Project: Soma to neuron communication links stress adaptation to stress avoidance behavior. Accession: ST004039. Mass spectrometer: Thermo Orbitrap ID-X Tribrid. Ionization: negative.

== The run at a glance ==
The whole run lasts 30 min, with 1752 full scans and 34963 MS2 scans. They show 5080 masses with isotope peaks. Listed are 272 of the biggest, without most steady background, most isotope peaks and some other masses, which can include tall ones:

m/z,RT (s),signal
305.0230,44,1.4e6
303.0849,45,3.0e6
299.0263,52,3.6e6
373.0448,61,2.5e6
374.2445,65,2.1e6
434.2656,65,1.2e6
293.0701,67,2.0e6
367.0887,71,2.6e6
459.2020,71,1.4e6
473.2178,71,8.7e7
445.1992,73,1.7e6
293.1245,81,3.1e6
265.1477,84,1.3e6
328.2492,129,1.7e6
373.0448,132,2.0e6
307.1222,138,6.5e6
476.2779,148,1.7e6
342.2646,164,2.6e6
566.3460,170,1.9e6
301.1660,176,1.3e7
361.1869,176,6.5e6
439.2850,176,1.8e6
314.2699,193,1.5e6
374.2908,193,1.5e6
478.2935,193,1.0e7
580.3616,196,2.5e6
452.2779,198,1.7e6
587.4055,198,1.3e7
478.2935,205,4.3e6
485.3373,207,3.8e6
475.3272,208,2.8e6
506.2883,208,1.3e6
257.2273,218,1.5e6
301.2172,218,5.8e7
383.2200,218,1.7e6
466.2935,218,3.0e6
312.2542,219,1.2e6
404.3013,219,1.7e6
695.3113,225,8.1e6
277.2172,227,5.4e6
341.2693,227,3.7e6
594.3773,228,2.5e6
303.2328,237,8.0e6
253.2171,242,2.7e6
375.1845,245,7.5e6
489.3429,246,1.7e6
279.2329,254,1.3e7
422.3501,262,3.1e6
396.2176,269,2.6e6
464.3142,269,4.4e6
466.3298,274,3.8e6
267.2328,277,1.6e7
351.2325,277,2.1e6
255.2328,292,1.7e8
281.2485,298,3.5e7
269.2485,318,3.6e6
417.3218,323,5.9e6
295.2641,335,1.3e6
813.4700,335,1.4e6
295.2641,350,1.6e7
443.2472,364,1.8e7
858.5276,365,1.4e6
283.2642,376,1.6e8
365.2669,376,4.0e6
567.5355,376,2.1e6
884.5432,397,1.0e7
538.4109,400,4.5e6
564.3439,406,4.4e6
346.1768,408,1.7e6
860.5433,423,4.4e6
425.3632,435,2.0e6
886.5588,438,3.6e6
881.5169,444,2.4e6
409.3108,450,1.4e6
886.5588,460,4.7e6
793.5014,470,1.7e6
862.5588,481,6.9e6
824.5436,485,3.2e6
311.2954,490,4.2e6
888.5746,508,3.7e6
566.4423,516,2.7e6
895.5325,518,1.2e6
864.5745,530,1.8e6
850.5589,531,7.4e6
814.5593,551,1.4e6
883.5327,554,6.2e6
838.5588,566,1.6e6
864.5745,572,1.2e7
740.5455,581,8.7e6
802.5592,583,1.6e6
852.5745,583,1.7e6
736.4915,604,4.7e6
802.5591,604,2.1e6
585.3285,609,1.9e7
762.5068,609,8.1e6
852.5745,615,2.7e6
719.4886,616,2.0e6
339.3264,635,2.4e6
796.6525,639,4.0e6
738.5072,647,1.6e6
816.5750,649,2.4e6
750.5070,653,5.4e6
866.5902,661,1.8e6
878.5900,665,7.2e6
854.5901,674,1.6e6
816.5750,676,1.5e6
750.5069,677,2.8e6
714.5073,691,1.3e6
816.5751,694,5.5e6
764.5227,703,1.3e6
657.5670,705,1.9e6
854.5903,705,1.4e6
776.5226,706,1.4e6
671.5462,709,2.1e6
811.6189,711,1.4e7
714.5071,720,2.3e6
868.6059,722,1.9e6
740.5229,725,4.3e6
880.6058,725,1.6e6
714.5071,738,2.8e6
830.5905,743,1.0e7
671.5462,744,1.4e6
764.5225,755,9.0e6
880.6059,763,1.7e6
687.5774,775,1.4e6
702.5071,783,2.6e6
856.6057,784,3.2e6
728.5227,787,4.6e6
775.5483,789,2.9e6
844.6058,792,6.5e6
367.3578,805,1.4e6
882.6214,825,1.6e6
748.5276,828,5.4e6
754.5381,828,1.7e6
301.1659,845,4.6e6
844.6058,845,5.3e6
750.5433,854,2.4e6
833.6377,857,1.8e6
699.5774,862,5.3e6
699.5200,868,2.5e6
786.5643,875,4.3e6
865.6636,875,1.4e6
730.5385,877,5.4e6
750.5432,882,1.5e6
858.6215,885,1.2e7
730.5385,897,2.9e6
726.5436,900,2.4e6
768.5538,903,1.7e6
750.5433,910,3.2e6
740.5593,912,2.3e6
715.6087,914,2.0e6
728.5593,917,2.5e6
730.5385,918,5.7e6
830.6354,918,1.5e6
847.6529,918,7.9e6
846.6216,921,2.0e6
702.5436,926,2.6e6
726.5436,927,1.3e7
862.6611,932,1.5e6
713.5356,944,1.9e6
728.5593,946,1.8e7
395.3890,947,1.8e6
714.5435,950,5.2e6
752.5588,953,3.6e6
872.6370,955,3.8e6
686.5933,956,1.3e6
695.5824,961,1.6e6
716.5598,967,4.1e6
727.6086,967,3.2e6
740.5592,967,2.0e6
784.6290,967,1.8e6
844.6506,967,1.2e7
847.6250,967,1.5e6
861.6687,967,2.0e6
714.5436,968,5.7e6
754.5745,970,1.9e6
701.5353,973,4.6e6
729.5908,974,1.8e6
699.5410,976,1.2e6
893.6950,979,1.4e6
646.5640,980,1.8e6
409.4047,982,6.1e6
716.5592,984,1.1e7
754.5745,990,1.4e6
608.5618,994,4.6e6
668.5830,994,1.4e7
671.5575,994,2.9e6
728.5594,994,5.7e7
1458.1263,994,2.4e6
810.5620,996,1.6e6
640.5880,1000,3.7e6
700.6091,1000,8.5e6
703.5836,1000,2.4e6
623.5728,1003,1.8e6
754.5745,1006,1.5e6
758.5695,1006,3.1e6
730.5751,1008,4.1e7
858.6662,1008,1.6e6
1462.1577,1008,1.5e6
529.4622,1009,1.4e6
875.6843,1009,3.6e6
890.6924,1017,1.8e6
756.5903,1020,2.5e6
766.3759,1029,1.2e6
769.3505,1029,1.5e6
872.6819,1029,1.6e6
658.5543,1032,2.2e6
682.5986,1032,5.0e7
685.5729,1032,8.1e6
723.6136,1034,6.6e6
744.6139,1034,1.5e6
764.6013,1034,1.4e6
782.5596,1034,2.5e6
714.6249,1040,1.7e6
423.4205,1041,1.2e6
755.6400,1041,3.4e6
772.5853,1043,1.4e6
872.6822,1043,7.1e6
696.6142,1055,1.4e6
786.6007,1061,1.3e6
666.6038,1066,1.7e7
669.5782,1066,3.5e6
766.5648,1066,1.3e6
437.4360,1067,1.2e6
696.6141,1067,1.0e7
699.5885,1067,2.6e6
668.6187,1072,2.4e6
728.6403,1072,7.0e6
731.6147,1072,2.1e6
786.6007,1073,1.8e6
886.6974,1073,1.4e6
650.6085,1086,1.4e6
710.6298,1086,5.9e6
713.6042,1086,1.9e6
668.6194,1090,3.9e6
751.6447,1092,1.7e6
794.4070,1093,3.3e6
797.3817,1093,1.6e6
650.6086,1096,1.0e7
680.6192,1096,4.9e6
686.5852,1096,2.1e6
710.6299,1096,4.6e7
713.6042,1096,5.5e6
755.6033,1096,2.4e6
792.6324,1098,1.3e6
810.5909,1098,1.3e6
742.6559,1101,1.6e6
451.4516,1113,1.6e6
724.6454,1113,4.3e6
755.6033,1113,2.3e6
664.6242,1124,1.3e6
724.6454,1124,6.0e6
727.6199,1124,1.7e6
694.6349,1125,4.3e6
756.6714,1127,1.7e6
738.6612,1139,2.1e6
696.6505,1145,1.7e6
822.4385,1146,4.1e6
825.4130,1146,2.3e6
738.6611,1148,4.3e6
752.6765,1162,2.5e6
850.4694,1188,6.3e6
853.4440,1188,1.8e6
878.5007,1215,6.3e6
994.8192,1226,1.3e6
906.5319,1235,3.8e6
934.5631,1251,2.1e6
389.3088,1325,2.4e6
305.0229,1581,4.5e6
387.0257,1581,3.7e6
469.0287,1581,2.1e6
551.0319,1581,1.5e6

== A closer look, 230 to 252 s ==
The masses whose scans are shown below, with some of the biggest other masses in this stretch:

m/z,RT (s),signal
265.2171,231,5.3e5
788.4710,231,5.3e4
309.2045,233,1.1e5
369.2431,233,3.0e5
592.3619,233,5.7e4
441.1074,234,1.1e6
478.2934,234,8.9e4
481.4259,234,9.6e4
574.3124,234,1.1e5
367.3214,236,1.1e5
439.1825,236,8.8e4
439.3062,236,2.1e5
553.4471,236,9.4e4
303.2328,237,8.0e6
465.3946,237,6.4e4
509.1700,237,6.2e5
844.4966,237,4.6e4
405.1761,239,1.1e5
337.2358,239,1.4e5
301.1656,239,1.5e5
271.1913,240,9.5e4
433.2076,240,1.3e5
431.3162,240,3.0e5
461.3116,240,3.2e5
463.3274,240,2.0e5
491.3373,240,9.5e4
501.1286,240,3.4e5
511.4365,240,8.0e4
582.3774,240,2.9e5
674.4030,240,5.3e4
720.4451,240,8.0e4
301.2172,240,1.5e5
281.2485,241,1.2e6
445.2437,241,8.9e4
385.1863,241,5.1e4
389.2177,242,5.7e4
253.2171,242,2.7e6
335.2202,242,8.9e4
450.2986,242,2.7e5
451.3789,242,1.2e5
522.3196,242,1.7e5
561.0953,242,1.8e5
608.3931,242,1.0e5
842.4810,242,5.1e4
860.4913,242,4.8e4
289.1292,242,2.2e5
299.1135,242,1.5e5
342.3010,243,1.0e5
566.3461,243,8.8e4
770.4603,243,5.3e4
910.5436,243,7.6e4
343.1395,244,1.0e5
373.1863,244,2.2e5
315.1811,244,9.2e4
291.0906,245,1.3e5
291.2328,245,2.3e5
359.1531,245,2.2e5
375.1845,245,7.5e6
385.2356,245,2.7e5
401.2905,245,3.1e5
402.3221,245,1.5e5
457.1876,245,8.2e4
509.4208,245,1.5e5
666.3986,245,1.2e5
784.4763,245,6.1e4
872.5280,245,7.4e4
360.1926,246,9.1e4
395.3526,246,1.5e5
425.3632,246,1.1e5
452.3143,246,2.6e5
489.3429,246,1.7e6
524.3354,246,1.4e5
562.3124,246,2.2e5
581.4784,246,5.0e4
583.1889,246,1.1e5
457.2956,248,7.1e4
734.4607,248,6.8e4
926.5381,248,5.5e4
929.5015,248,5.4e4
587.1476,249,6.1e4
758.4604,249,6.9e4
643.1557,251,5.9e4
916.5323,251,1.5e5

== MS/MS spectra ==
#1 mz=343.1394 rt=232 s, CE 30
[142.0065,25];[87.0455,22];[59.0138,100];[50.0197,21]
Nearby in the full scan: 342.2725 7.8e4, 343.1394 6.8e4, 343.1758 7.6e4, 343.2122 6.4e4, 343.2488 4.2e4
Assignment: Ion formula C16H23O8-; adduct and structure open. Estimated probability 0.95.
Peaks: 87.0455 C4H7O2-; 59.0138 C2H3O2-

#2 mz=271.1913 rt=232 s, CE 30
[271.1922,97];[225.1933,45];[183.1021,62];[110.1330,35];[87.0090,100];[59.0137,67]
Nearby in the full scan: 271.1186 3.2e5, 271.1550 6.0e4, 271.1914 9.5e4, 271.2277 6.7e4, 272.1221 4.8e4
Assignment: Ion formula C15H27O4-; adduct and structure open. Estimated probability 0.97.
Peaks: 271.1922 C15H27O4- (precursor); 183.1021 C10H15O3- loss of C5H12O; 87.0090 C3H3O3- loss of C12H24O; 59.0137 C2H3O2-

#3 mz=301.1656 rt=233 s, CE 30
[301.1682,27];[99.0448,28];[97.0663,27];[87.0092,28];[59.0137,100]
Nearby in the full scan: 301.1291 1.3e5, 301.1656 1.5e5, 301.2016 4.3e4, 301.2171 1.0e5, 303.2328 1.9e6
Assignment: Ion formula C15H25O6-; adduct and structure open. Estimated probability 0.99.
Peaks: 301.1682 C15H25O6- (precursor); 99.0448 C5H7O2-; 97.0663 C6H9O-; 87.0092 C3H3O3-; 59.0137 C2H3O2-

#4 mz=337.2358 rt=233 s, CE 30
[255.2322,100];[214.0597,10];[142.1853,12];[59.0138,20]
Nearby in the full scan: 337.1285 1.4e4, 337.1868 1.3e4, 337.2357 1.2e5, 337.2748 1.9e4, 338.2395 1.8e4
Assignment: Tentative composition C18H34NaO4-. Another ion of the same compound would help confirm this. Estimated probability 0.76.
Peaks: 255.2322 C16H31O2- loss of C2H3NaO2; 59.0138 C2H3O2-

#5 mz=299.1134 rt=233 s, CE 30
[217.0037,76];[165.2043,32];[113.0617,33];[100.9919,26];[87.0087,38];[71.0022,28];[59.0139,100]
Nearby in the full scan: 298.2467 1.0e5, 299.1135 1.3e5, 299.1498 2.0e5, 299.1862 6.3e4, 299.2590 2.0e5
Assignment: Tentative composition C14H19O7-. A better scan would help confirm this. Estimated probability 0.87. The spectrum may be mixed.
Peaks: 113.0617 C6H9O2- loss of C8H10O5; 87.0087 C3H3O3-; 59.0139 C2H3O2-

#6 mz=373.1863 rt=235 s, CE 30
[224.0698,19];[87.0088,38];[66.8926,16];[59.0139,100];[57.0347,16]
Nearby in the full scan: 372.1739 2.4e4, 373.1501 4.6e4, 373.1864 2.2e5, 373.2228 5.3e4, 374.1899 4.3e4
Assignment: Ion formula C18H29O8-; adduct and structure open. Estimated probability 0.96.
Peaks: 224.0698 C11H12O5-•; 87.0088 C3H3O3-; 59.0139 C2H3O2-; 57.0347 C3H5O-

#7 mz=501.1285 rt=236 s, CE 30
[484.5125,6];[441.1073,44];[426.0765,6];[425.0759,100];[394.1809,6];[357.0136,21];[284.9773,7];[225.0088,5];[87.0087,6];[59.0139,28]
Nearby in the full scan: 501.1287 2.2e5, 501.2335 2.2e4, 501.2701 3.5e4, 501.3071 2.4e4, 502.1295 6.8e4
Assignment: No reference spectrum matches. Formula: undetermined. Mass differences fit C2H4O2 to 441.1073.

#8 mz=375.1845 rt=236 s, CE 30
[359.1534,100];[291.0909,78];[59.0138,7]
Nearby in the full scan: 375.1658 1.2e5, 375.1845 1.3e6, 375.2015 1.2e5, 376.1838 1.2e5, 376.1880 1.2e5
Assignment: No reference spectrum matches. Formula candidates: C18H31O6S- 0.20.

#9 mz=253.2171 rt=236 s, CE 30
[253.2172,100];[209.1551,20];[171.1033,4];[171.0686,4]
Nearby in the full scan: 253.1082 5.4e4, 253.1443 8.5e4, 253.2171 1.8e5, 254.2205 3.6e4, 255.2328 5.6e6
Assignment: Ion C16H29O2-, likely [M-H]- of C16H30O2; structure open. Estimated probability 0.79.
Peaks: 253.2172 C16H29O2- (precursor); 209.1551 C13H21O2- loss of C3H8

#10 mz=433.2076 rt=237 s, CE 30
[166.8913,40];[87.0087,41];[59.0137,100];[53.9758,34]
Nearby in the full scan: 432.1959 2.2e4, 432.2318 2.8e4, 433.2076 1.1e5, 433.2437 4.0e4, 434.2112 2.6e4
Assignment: Tentative composition C20H33O10-. A better scan would help confirm this. Estimated probability 0.87.
Peaks: 87.0087 C3H3O3-; 59.0137 C2H3O2-

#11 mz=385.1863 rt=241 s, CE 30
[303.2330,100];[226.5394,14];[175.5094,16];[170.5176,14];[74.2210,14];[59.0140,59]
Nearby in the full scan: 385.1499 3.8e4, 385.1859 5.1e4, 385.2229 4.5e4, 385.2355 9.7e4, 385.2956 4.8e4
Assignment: Tentative composition C19H29O8-. Another ion of the same compound would help confirm this. Much of the strong signal is not assigned to this ion. The spectrum may be mixed.

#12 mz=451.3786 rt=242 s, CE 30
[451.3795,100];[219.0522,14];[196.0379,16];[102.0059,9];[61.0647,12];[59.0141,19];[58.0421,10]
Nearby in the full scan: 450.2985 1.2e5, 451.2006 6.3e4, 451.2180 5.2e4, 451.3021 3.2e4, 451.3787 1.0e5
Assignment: Ion formula C28H51O4-; adduct and structure open. A better scan would help confirm this. The spectrum may be mixed.

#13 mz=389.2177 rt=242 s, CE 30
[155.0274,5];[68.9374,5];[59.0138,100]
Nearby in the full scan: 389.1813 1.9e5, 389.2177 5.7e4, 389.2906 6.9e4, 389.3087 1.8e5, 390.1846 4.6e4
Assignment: Tentative composition C19H33O8-. Estimated probability 0.81. The spectrum may be mixed.
Peaks: 59.0138 C2H3O2-

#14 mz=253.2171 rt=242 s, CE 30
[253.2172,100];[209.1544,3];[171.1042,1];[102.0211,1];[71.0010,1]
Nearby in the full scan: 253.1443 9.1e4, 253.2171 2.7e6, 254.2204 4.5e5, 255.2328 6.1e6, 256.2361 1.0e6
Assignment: Ion C16H29O2-, likely [M-H]- of C16H30O2; structure open. Estimated probability 0.77.
Peaks: 253.2172 C16H29O2- (precursor); 209.1544 C13H21O2- loss of C3H8

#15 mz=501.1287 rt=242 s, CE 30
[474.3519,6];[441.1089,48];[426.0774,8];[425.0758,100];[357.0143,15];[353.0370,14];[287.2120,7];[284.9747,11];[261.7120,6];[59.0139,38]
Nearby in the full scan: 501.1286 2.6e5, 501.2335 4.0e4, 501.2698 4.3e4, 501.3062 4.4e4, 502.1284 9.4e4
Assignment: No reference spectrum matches. Formula: undetermined. Mass differences fit C2H4O2 to 441.1089.

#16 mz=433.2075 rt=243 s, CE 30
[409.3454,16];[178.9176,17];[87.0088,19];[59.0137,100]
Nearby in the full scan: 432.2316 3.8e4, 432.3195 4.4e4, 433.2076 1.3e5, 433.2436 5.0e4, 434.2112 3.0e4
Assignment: Tentative composition C20H33O10-. Estimated probability 0.85.
Peaks: 87.0088 C3H3O3-; 59.0137 C2H3O2-

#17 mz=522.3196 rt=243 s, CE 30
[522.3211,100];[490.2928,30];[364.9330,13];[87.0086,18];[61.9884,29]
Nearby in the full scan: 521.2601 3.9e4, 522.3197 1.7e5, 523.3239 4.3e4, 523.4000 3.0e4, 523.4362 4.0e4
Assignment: Tentative composition C25H49NO8P-. Estimated probability 0.73.
Peaks: 522.3211 C25H49NO8P- (precursor); 490.2928 C24H45NO7P- loss of CH4O; 87.0086 C3H3O3-

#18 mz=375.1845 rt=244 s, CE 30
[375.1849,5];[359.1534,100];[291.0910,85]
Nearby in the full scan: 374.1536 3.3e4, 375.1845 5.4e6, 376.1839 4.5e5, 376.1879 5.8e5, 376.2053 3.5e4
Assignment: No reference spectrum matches. Formula candidates: C18H31O6S- 0.40.

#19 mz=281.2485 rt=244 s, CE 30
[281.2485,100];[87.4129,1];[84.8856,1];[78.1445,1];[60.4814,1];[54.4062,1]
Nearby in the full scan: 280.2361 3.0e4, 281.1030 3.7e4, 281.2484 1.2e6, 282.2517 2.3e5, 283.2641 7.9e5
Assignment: Tentative composition C18H33O2-. A better scan would help confirm this.

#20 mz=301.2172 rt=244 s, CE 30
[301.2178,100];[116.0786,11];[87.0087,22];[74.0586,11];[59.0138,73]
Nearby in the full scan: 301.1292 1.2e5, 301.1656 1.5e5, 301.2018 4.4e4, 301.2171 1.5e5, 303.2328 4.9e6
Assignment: Tentative composition C20H29O2-. Estimated probability 0.52. The spectrum may be mixed.
Peaks: 301.2178 C20H29O2- (precursor); 59.0138 C2H3O2-

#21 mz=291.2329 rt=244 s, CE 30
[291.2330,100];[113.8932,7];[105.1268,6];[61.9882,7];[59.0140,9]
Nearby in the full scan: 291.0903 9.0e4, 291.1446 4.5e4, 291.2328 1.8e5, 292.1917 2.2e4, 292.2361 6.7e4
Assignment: Ion formula C19H31O2-; adduct and structure open. A better scan would help confirm this.

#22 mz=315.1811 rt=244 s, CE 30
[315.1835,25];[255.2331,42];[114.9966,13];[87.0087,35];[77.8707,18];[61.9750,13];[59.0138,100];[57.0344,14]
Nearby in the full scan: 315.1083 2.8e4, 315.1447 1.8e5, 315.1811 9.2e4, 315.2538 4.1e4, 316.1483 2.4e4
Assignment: Tentative composition C16H27O6-. Estimated probability 0.66. The spectrum may be mixed.
Peaks: 315.1835 C16H27O6- (precursor); 87.0087 C3H3O3-; 59.0138 C2H3O2-; 57.0344 C3H5O-

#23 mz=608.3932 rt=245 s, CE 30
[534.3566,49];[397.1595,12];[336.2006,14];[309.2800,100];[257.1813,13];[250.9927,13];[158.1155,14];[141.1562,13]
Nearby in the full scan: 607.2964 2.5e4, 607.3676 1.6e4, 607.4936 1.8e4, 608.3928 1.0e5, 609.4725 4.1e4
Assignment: Tentative composition C30H59NO9P-. A better scan would help confirm this. Estimated probability 0.72.
Peaks: 534.3566 C27H53NO7P- loss of C3H6O2; 309.2800 C20H37O2-

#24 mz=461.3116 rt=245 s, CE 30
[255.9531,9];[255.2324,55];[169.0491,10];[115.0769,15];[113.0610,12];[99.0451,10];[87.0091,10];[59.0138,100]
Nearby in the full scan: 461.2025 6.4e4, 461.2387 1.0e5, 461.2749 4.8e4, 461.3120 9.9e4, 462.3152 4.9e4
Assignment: Tentative composition C24H45O8-. Another ion of the same compound would help confirm this. Estimated probability 0.87. The spectrum may be mixed.
Peaks: 255.2324 C16H31O2-; 115.0769 C6H11O2-; 113.0610 C6H9O2-; 99.0451 C5H7O2-; 87.0091 C3H3O3-; 59.0138 C2H3O2-

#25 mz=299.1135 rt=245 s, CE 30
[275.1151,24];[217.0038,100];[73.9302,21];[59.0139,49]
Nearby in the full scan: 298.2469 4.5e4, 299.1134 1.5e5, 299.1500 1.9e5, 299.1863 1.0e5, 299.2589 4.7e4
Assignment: Tentative composition C14H19O7-. A better scan would help confirm this. The spectrum may be mixed.

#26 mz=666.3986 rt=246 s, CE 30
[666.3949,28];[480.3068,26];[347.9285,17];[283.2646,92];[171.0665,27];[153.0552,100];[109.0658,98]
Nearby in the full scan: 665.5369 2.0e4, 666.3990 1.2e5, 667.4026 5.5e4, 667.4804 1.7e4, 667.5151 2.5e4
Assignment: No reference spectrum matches. Formula: undetermined.

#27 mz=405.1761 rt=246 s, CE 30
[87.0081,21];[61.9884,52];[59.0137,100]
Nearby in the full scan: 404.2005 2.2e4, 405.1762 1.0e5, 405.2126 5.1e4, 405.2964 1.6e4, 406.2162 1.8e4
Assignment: Tentative composition C18H29O10-. Estimated probability 0.90.
Peaks: 87.0081 C3H3O3-; 59.0137 C2H3O2-

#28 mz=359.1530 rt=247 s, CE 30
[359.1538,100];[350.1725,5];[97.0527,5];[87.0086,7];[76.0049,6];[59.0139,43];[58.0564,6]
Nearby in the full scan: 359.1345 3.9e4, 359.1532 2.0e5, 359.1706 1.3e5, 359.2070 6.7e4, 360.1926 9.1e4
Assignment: Tentative composition C17H25O8-. The selected precursor is its M+2 isotope peak. Estimated probability 0.64. The spectrum may be mixed.

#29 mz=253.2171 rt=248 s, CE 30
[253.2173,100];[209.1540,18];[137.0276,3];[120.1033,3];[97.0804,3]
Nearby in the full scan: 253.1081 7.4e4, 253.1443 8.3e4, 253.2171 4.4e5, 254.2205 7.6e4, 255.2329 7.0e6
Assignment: Ion C16H29O2-, likely [M-H]- of C16H30O2; structure open. Estimated probability 0.79.
Peaks: 253.2173 C16H29O2- (precursor); 209.1540 C13H21O2- loss of C3H8

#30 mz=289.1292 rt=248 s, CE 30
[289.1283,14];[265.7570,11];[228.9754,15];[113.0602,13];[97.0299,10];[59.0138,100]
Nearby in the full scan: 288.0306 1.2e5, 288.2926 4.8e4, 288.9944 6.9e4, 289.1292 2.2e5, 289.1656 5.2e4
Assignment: Tentative composition C13H21O7-. Estimated probability 0.69.
Peaks: 289.1283 C13H21O7- (precursor); 113.0602 C6H9O2- loss of C7H12O5; 97.0299 C5H5O2- loss of C8H16O5; 59.0138 C2H3O2-

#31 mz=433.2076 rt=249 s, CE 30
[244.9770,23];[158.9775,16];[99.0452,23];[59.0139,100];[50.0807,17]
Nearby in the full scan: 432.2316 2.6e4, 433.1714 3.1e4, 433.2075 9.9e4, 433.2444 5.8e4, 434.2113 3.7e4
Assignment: Tentative composition C20H33O10-. Estimated probability 0.54. The spectrum may be mixed.
Peaks: 99.0452 C5H7O2-; 59.0139 C2H3O2-

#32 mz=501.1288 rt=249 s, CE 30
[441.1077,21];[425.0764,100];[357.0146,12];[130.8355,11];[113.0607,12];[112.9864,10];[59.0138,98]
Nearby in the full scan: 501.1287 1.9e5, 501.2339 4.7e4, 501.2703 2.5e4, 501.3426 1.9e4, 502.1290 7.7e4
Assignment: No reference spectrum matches. Formula candidates: C19H25N4O10S- 0.48. Mass differences fit C2H4O2 to 441.1077.

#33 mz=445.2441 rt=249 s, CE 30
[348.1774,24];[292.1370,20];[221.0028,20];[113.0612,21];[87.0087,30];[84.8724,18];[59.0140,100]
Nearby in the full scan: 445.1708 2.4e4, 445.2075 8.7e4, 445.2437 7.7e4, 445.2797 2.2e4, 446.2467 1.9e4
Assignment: Tentative composition C22H37O9-. Estimated probability 0.75. The spectrum may be mixed.
Peaks: 113.0612 C6H9O2-; 87.0087 C3H3O3-; 59.0140 C2H3O2-

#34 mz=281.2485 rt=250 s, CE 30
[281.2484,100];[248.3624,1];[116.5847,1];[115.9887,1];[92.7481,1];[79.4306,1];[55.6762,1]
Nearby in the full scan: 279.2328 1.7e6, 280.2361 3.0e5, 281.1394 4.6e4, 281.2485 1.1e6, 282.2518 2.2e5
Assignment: Tentative composition C18H33O2-. Another ion of the same compound would help confirm this.

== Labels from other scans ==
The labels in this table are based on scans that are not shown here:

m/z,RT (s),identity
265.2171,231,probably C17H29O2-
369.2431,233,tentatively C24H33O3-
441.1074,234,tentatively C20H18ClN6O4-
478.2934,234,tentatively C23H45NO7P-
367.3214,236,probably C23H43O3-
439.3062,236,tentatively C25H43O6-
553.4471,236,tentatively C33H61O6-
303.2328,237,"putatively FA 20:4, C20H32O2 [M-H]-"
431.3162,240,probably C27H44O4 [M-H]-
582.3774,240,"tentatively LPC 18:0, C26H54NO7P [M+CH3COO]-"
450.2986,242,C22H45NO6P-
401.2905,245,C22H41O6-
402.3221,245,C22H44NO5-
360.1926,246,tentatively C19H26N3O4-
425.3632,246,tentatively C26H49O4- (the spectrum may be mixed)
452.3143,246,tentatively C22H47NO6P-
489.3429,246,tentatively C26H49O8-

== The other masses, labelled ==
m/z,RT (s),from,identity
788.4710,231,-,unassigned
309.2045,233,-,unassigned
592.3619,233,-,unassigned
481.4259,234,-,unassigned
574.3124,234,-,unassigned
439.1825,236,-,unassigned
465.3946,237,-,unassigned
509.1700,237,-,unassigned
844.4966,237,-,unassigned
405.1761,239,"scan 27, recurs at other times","tentatively C18H29O10- (perhaps background, or a peak's tail)"
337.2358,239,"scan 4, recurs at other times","tentatively C18H34NaO4- (perhaps background, or a peak's tail)"
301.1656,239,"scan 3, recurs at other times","C15H25O6- (perhaps background, or a peak's tail)"
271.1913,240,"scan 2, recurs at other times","C15H27O4- (perhaps background, or a peak's tail)"
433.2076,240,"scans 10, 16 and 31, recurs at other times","tentatively C20H33O10- (perhaps background, or a peak's tail)"
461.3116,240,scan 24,tentatively C24H45O8- (the spectrum may be mixed)
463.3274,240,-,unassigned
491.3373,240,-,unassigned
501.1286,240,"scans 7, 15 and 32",unassigned
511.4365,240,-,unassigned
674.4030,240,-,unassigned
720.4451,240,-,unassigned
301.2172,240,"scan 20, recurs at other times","tentatively C20H29O2- (the spectrum may be mixed) (perhaps background, or a peak's tail)"
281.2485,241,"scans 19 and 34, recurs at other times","tentatively C18H33O2- (perhaps background, or a peak's tail)"
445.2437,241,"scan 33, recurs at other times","tentatively C22H37O9- (the spectrum may be mixed) (perhaps background, or a peak's tail)"
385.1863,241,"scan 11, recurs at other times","tentatively C19H29O8- (the spectrum may be mixed) (perhaps background, or a peak's tail)"
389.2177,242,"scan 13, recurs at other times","tentatively C19H33O8- (the spectrum may be mixed) (perhaps background, or a peak's tail)"
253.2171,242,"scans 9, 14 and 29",probably C16H30O2 [M-H]-
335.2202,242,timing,probably [M-H+CH3COONa]- of the molecule that gives 253.2171 (C16H30O2)
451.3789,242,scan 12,probably C28H51O4- (the spectrum may be mixed)
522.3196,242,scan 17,tentatively C25H49NO8P-
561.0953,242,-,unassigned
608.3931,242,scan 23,tentatively C30H59NO9P-
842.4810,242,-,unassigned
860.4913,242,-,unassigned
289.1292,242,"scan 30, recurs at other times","tentatively C13H21O7- (perhaps background, or a peak's tail)"
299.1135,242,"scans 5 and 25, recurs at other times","tentatively C14H19O7- (the spectrum may be mixed) (perhaps background, or a peak's tail)"
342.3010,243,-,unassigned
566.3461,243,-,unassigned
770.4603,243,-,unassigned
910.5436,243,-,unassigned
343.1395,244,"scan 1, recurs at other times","C16H23O8- (perhaps background, or a peak's tail)"
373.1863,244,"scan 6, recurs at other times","C18H29O8- (perhaps background, or a peak's tail)"
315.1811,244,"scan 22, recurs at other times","tentatively C16H27O6- (the spectrum may be mixed) (perhaps background, or a peak's tail)"
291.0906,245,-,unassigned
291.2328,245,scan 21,probably C19H31O2-
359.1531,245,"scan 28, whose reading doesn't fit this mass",unassigned
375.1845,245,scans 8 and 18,unassigned
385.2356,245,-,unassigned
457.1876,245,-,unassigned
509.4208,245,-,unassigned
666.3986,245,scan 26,unassigned
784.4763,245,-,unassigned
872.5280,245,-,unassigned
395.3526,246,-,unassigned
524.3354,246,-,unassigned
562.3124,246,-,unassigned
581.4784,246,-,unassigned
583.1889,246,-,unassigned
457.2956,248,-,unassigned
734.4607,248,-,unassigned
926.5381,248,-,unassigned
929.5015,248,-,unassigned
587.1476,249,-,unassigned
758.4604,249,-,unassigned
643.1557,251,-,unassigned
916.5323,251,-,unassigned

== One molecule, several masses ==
- At 242 s, 2 masses probably come from one molecule, C16H30O2: 253.2171 [M-H]- and 335.2202 [M-H+CH3COONa]-.